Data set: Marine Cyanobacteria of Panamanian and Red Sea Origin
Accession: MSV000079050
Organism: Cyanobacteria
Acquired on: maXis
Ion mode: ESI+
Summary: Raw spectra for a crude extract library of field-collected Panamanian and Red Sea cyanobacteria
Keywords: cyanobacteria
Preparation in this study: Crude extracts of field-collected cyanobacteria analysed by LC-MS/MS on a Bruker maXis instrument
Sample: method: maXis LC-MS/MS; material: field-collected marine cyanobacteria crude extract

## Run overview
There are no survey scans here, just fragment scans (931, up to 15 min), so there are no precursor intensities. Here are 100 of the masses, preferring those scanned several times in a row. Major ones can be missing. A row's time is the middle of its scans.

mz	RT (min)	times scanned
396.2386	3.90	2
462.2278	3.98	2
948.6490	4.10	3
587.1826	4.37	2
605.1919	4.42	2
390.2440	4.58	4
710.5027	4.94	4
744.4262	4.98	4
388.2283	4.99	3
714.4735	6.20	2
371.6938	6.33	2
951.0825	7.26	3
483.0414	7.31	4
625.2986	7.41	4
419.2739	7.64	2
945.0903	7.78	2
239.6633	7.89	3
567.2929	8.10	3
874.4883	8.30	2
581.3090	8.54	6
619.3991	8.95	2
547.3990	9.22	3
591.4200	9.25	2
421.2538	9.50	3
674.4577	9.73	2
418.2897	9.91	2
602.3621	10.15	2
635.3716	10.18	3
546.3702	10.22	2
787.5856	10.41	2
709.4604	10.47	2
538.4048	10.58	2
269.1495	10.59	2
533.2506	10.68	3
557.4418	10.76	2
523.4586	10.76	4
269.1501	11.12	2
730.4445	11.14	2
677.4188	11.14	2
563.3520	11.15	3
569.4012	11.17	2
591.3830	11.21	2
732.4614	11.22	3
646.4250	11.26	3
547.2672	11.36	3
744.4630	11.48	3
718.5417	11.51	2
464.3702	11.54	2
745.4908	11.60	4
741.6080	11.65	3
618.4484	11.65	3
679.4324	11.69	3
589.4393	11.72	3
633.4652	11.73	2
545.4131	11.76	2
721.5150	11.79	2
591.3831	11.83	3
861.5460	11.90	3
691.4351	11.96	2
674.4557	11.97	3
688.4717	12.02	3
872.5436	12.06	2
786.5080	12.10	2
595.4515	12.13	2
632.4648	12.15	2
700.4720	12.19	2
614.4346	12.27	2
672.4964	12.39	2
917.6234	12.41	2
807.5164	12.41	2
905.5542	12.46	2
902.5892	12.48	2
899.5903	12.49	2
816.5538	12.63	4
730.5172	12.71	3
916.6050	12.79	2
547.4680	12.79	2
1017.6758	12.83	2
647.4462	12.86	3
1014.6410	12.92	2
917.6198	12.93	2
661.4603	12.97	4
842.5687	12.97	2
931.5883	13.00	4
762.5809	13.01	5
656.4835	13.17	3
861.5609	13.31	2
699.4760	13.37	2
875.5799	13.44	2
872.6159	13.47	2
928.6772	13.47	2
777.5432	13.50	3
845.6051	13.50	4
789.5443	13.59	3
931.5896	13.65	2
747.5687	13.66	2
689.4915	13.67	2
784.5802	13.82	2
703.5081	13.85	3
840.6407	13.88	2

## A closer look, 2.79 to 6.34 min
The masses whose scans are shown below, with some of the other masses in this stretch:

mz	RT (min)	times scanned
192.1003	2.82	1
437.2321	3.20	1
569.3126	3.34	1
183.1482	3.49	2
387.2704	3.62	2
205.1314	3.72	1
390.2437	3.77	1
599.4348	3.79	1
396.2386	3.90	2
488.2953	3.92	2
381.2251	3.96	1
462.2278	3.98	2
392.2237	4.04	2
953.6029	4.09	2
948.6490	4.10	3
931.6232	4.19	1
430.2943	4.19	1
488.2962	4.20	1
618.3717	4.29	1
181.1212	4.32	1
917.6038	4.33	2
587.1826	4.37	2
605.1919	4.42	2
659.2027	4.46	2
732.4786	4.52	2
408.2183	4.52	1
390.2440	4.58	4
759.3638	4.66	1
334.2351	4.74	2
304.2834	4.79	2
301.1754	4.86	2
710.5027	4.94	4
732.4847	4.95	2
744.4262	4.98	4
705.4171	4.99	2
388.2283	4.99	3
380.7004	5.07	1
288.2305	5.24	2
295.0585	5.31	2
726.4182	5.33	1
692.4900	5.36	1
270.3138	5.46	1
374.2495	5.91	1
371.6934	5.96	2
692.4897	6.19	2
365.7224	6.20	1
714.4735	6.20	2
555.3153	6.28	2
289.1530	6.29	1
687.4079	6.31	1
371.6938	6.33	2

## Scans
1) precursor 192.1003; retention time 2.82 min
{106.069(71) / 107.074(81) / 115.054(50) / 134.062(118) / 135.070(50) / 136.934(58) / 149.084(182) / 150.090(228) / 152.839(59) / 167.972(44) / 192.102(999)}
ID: Peaks explained: 150.090 C9H12NO+, 134.062 C8H8NO+, 115.054 C9H7+. Tentative composition C11H14NO2+. (p = 0.86)

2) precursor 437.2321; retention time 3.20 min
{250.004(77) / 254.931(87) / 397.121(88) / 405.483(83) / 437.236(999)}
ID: Tentative composition C18H38NaO10+. Another ion of the same compound would help confirm this.

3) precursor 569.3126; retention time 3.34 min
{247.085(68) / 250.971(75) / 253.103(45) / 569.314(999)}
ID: Tentative composition C34H41N4O4+. (p = 0.51).
Chance of each structure for C34H40N4O4 [M+H]+:
- Protoporphyrinogen IX, C=Cc1c2[nH]c(c1C)Cc1[nH]c(c(CCC(=O)O)c1C)Cc1[nH]c(c(C)c1CCC(=O)O)Cc1[nH]c(c(C)c1C=C)C2, p=17%
- something else, p=83%

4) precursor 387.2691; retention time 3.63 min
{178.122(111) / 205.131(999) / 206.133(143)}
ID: Composition C20H36N4NaO2+; not identified further. (p = 0.98)

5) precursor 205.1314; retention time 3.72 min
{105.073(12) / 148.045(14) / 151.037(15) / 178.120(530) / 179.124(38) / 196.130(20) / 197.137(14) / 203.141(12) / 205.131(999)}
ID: Composition C10H18N2NaO+; not identified further. (p = 0.94)

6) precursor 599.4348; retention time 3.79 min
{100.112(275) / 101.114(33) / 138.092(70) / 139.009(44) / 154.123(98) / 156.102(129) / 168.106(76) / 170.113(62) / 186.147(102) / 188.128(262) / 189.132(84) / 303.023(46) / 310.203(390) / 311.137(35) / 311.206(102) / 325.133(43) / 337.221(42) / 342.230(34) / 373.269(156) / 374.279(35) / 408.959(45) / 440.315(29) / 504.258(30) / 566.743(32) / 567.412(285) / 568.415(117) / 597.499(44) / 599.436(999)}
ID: Assigned product ions: 567.412 C30H55N4O6+, 310.203 C17H28NO4+, 100.112 C6H14N+. [M+H]+ of C31H58N4O7; a weak lead is CCC(C)C(C(CC(=O)N1CCCC1C(OC)C(C)C(=O)O)OC)N(C)C(=O)C(NC(=O)C(C(C)C)N(C)C)C(C)C or something close to it. (p = 0.69) Class: Peptidomimetics.

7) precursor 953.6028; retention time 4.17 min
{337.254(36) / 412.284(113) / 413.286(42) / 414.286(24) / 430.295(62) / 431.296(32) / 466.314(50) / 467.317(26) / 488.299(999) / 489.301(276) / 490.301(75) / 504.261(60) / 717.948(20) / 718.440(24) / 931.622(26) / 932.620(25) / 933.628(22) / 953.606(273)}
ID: Composition C52H86N2NaO12+; not identified further. (p = 1.00) Class: Steroids and steroid derivatives.

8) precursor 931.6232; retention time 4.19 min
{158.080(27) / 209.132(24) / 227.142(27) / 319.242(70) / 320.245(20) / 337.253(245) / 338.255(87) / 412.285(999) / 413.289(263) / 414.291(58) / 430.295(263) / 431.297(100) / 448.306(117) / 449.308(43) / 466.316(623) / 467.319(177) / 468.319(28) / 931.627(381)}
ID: Assigned ions: 466.316 C26H44NO6+, 430.295 C26H40NO4+, 412.285 C26H38NO3+, 337.253 C24H33O+. Composition C52H87N2O12+; not identified further. (p = 1.00) Class: Steroids and steroid derivatives.

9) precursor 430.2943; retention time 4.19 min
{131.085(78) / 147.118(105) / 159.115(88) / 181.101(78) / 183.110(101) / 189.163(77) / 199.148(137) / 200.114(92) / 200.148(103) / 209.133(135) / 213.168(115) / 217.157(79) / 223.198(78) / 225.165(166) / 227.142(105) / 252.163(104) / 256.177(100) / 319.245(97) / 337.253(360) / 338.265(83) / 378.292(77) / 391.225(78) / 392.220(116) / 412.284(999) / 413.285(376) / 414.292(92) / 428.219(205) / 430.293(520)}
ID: Assigned ions: 412.284 C26H38NO3+, 337.253 C24H33O+, 225.165 C17H21+. Composition C26H40NO4+; not identified further. (p = 0.91)

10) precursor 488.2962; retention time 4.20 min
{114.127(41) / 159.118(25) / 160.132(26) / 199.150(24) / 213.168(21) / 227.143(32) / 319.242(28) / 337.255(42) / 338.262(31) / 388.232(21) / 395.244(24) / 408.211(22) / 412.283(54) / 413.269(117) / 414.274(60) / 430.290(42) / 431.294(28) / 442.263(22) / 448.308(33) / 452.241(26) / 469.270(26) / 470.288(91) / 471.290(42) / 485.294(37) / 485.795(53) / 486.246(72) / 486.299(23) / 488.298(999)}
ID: Assigned product ions: 470.288 C26H41NNaO5+, 430.290 C24H41NNaO4+, 199.150 C15H19+, 160.132 C8H18NO2+, 159.118 C12H15+, 114.127 C7H16N+. [M+Na]+ of C26H43NO6; a weak lead is glycocholic acid, CC(CCC(=O)NCC(=O)O)C1CCC2C3C(O)CC4CC(O)CCC4(C)C3CC(O)C12C or something close to it. (p = 0.58) Class: Steroids and steroid derivatives.

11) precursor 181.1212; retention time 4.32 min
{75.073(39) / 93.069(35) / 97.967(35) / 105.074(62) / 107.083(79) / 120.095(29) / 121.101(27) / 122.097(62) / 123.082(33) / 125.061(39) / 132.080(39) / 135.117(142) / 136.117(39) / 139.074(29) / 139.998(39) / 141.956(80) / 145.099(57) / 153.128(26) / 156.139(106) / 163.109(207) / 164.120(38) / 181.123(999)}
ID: Peaks explained: 135.117 C10H15+, 125.061 C7H9O2+. Likely formula C11H16O2 ([M+H]+, ion C11H17O2+).

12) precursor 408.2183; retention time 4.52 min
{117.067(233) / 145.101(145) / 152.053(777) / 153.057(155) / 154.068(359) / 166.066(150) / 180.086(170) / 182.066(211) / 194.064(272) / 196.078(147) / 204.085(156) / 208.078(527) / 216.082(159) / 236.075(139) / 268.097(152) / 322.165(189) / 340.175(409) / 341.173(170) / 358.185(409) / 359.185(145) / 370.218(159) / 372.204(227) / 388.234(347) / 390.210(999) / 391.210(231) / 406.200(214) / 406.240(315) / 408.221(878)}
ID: Assigned ions: 390.210 C22H32NO3S+, 358.185 C21H28NO2S+, 340.175 C21H26NOS+, 194.064 C10H12NOS+, 154.068 C8H12NS+, 152.053 C8H10NS+. Composition C22H34NO4S+; not identified further. (p = 0.91)

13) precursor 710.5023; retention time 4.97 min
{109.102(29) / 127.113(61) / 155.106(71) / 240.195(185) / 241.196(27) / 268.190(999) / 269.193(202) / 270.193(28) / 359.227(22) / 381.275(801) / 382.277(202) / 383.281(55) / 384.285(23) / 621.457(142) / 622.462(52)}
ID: Peaks explained: 621.457 C34H61N4O6+, 268.190 C15H26NO3+, 240.195 C14H26NO2+. Tentative composition C37H68N5O8+. (p = 0.65)

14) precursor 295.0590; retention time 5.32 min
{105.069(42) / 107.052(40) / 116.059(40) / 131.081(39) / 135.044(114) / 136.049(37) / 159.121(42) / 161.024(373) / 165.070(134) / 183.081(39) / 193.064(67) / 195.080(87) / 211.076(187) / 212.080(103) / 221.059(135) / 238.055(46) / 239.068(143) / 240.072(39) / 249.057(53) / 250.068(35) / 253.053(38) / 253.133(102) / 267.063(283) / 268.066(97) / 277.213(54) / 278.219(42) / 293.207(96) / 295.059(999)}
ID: Peaks explained: 267.063 C16H11O4+, 239.068 C15H11O3+, 211.076 C14H11O2+, 161.024 C9H5O3+. Tentative composition C17H11O5+. (p = 0.67)

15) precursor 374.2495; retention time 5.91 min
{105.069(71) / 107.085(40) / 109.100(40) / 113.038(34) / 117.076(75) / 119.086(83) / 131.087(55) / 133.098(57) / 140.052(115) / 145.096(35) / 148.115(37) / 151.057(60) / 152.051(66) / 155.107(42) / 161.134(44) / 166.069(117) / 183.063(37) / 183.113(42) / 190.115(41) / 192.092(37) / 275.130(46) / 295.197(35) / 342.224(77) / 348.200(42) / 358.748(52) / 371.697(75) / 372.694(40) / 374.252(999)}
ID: Assigned ions: 342.224 C22H32NS+, 166.069 C9H12NS+, 140.052 C7H10NS+, 119.086 C9H11+. Likely formula C23H35NOS ([M+H]+, ion C23H36NOS+). (p = 1.00).
Chance of each structure for C23H35NOS [M+H]+:
- Curacin A, C=CCC(CCC(C)=CC=CCCC=CC1CSC(C2CC2C)=N1)OC, p=47%
- C=CCCC1=NC(C=CCCC=CC=C(C)CCC(CC=C)OC)CS1, p=26%
- C=C1C=C2C(CSCCN)CC3C4CCC(=O)C4(C)CCC3C2(C)CC1, p=5%
- something else, p=22%

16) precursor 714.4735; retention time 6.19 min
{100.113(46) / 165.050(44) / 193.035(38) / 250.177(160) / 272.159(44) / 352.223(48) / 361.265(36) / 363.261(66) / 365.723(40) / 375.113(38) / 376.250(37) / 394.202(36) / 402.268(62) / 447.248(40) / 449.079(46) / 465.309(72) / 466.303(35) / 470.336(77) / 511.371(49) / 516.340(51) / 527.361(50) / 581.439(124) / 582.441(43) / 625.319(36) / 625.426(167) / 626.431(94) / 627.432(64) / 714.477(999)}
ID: Likely formula C37H65N5O7 ([M+Na]+, ion C37H65N5NaO7+). (p = 0.84) Class: Carboxylic acids and derivatives. Another ion of the same compound would help confirm this.

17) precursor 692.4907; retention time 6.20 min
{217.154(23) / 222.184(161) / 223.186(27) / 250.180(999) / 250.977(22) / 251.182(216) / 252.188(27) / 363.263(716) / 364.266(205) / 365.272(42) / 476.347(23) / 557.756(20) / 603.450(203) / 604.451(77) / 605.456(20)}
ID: Comes out with scan 16, and together they fit one molecule, C37H65N5O7, as [M+Na]+ there and [M+H]+ here. So this ion is probably C37H66N5O7+.
Chance of each structure for C37H65N5O7 [M+H]+:
- C#CCCCCC(C)C(=O)N(C)C(C(=O)N(C)C(C(=O)NC(C(=O)N(C)C(C(=O)NC(C)C(=O)O)C(C)CC)C(C)CC)C(C)C)C(C)C (in silico), p=22%
- something else, p=78%

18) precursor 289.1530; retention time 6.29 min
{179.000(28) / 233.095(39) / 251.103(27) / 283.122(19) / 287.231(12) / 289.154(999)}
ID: Composition C12H27NaO4P+; not identified further. Another ion of the same compound would help confirm this.

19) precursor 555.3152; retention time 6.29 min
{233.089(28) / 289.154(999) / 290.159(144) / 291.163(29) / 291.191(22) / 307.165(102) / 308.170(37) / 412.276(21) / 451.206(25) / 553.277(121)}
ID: Composition C24H54NaO8P2+; not identified further. (p = 0.98) Class: Organic phosphoric acids and derivatives.

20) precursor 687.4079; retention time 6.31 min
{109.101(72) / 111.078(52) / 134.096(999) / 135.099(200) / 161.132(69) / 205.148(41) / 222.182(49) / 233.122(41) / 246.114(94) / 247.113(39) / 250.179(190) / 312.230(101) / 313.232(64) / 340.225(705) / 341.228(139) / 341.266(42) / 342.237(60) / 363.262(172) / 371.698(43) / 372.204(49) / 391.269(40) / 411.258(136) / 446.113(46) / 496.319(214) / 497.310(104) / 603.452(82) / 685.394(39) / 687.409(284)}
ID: Fragment formulas: 342.237 C17H32N3O4+, 250.179 C15H24NO2+, 246.114 C14H16NO3+, 161.132 C12H17+, 134.096 C9H12N+, 109.101 C8H13+. Likely formula C40H54N4O6 ([M+H]+, ion C40H55N4O6+). (p = 0.83) Class: Carboxylic acids and derivatives.

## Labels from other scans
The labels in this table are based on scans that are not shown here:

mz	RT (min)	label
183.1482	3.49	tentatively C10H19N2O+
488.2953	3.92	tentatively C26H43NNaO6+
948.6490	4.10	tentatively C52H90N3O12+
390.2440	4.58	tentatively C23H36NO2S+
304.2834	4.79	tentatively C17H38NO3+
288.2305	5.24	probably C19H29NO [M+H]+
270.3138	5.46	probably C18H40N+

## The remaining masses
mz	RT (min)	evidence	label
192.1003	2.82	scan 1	tentatively C11H14NO2+
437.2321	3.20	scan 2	tentatively C18H38NaO10+
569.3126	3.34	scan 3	tentatively C34H41N4O4+
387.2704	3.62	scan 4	C20H36N4NaO2+
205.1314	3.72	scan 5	C10H18N2NaO+
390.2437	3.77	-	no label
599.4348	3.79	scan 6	tentatively CCC(C)C(C(CC(=O)N1CCCC1C(OC)C(C)C(=O)O)OC)N(C)C(=O)C(NC(=O)C(C(C)C)N(C)C)C(C)C or an isomer, C31H58N4O7 [M+H]+
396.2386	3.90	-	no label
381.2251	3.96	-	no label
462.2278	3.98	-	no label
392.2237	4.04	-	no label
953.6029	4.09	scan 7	C52H86N2NaO12+
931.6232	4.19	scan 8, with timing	probably [2M+H]+ of the molecule that gives 488.2962 (tentatively glycocholic acid or an isomer)
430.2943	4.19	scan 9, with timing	probably [M+H-2H2O]+ of the molecule that gives 488.2962 (tentatively glycocholic acid or an isomer)
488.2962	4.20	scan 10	tentatively glycocholic acid or an isomer, C26H43NO6 [M+Na]+
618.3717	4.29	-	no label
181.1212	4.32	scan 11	probably C11H16O2 [M+H]+
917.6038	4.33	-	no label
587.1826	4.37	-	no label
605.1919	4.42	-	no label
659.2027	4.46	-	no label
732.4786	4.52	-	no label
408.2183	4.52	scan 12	C22H34NO4S+
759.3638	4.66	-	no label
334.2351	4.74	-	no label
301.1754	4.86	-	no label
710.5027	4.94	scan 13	tentatively C37H68N5O8+
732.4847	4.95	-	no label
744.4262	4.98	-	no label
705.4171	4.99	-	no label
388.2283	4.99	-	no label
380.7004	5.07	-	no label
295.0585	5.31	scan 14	tentatively C17H11O5+
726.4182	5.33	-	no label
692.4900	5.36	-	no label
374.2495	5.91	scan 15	probably C23H35NOS [M+H]+
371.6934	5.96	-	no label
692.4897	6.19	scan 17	probably C37H65N5O7 [M+H]+
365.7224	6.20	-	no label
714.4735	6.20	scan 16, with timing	probably [M+Na]+ of the molecule that gives 692.4897 (C37H65N5O7)
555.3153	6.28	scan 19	C24H54NaO8P2+
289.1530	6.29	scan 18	probably C12H27NaO4P+
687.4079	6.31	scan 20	probably C40H54N4O6 [M+H]+
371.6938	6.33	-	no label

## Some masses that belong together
- At 4.20 min, 3 masses probably come from one molecule, tentatively glycocholic acid or an isomer (C26H43NO6): 488.2962 [M+Na]+, 430.2943 [M+H-2H2O]+ and 931.6232 [2M+H]+.
- At 6.19 min, 2 masses probably come from one molecule, C37H65N5O7: 692.4897 [M+H]+ and 714.4735 [M+Na]+.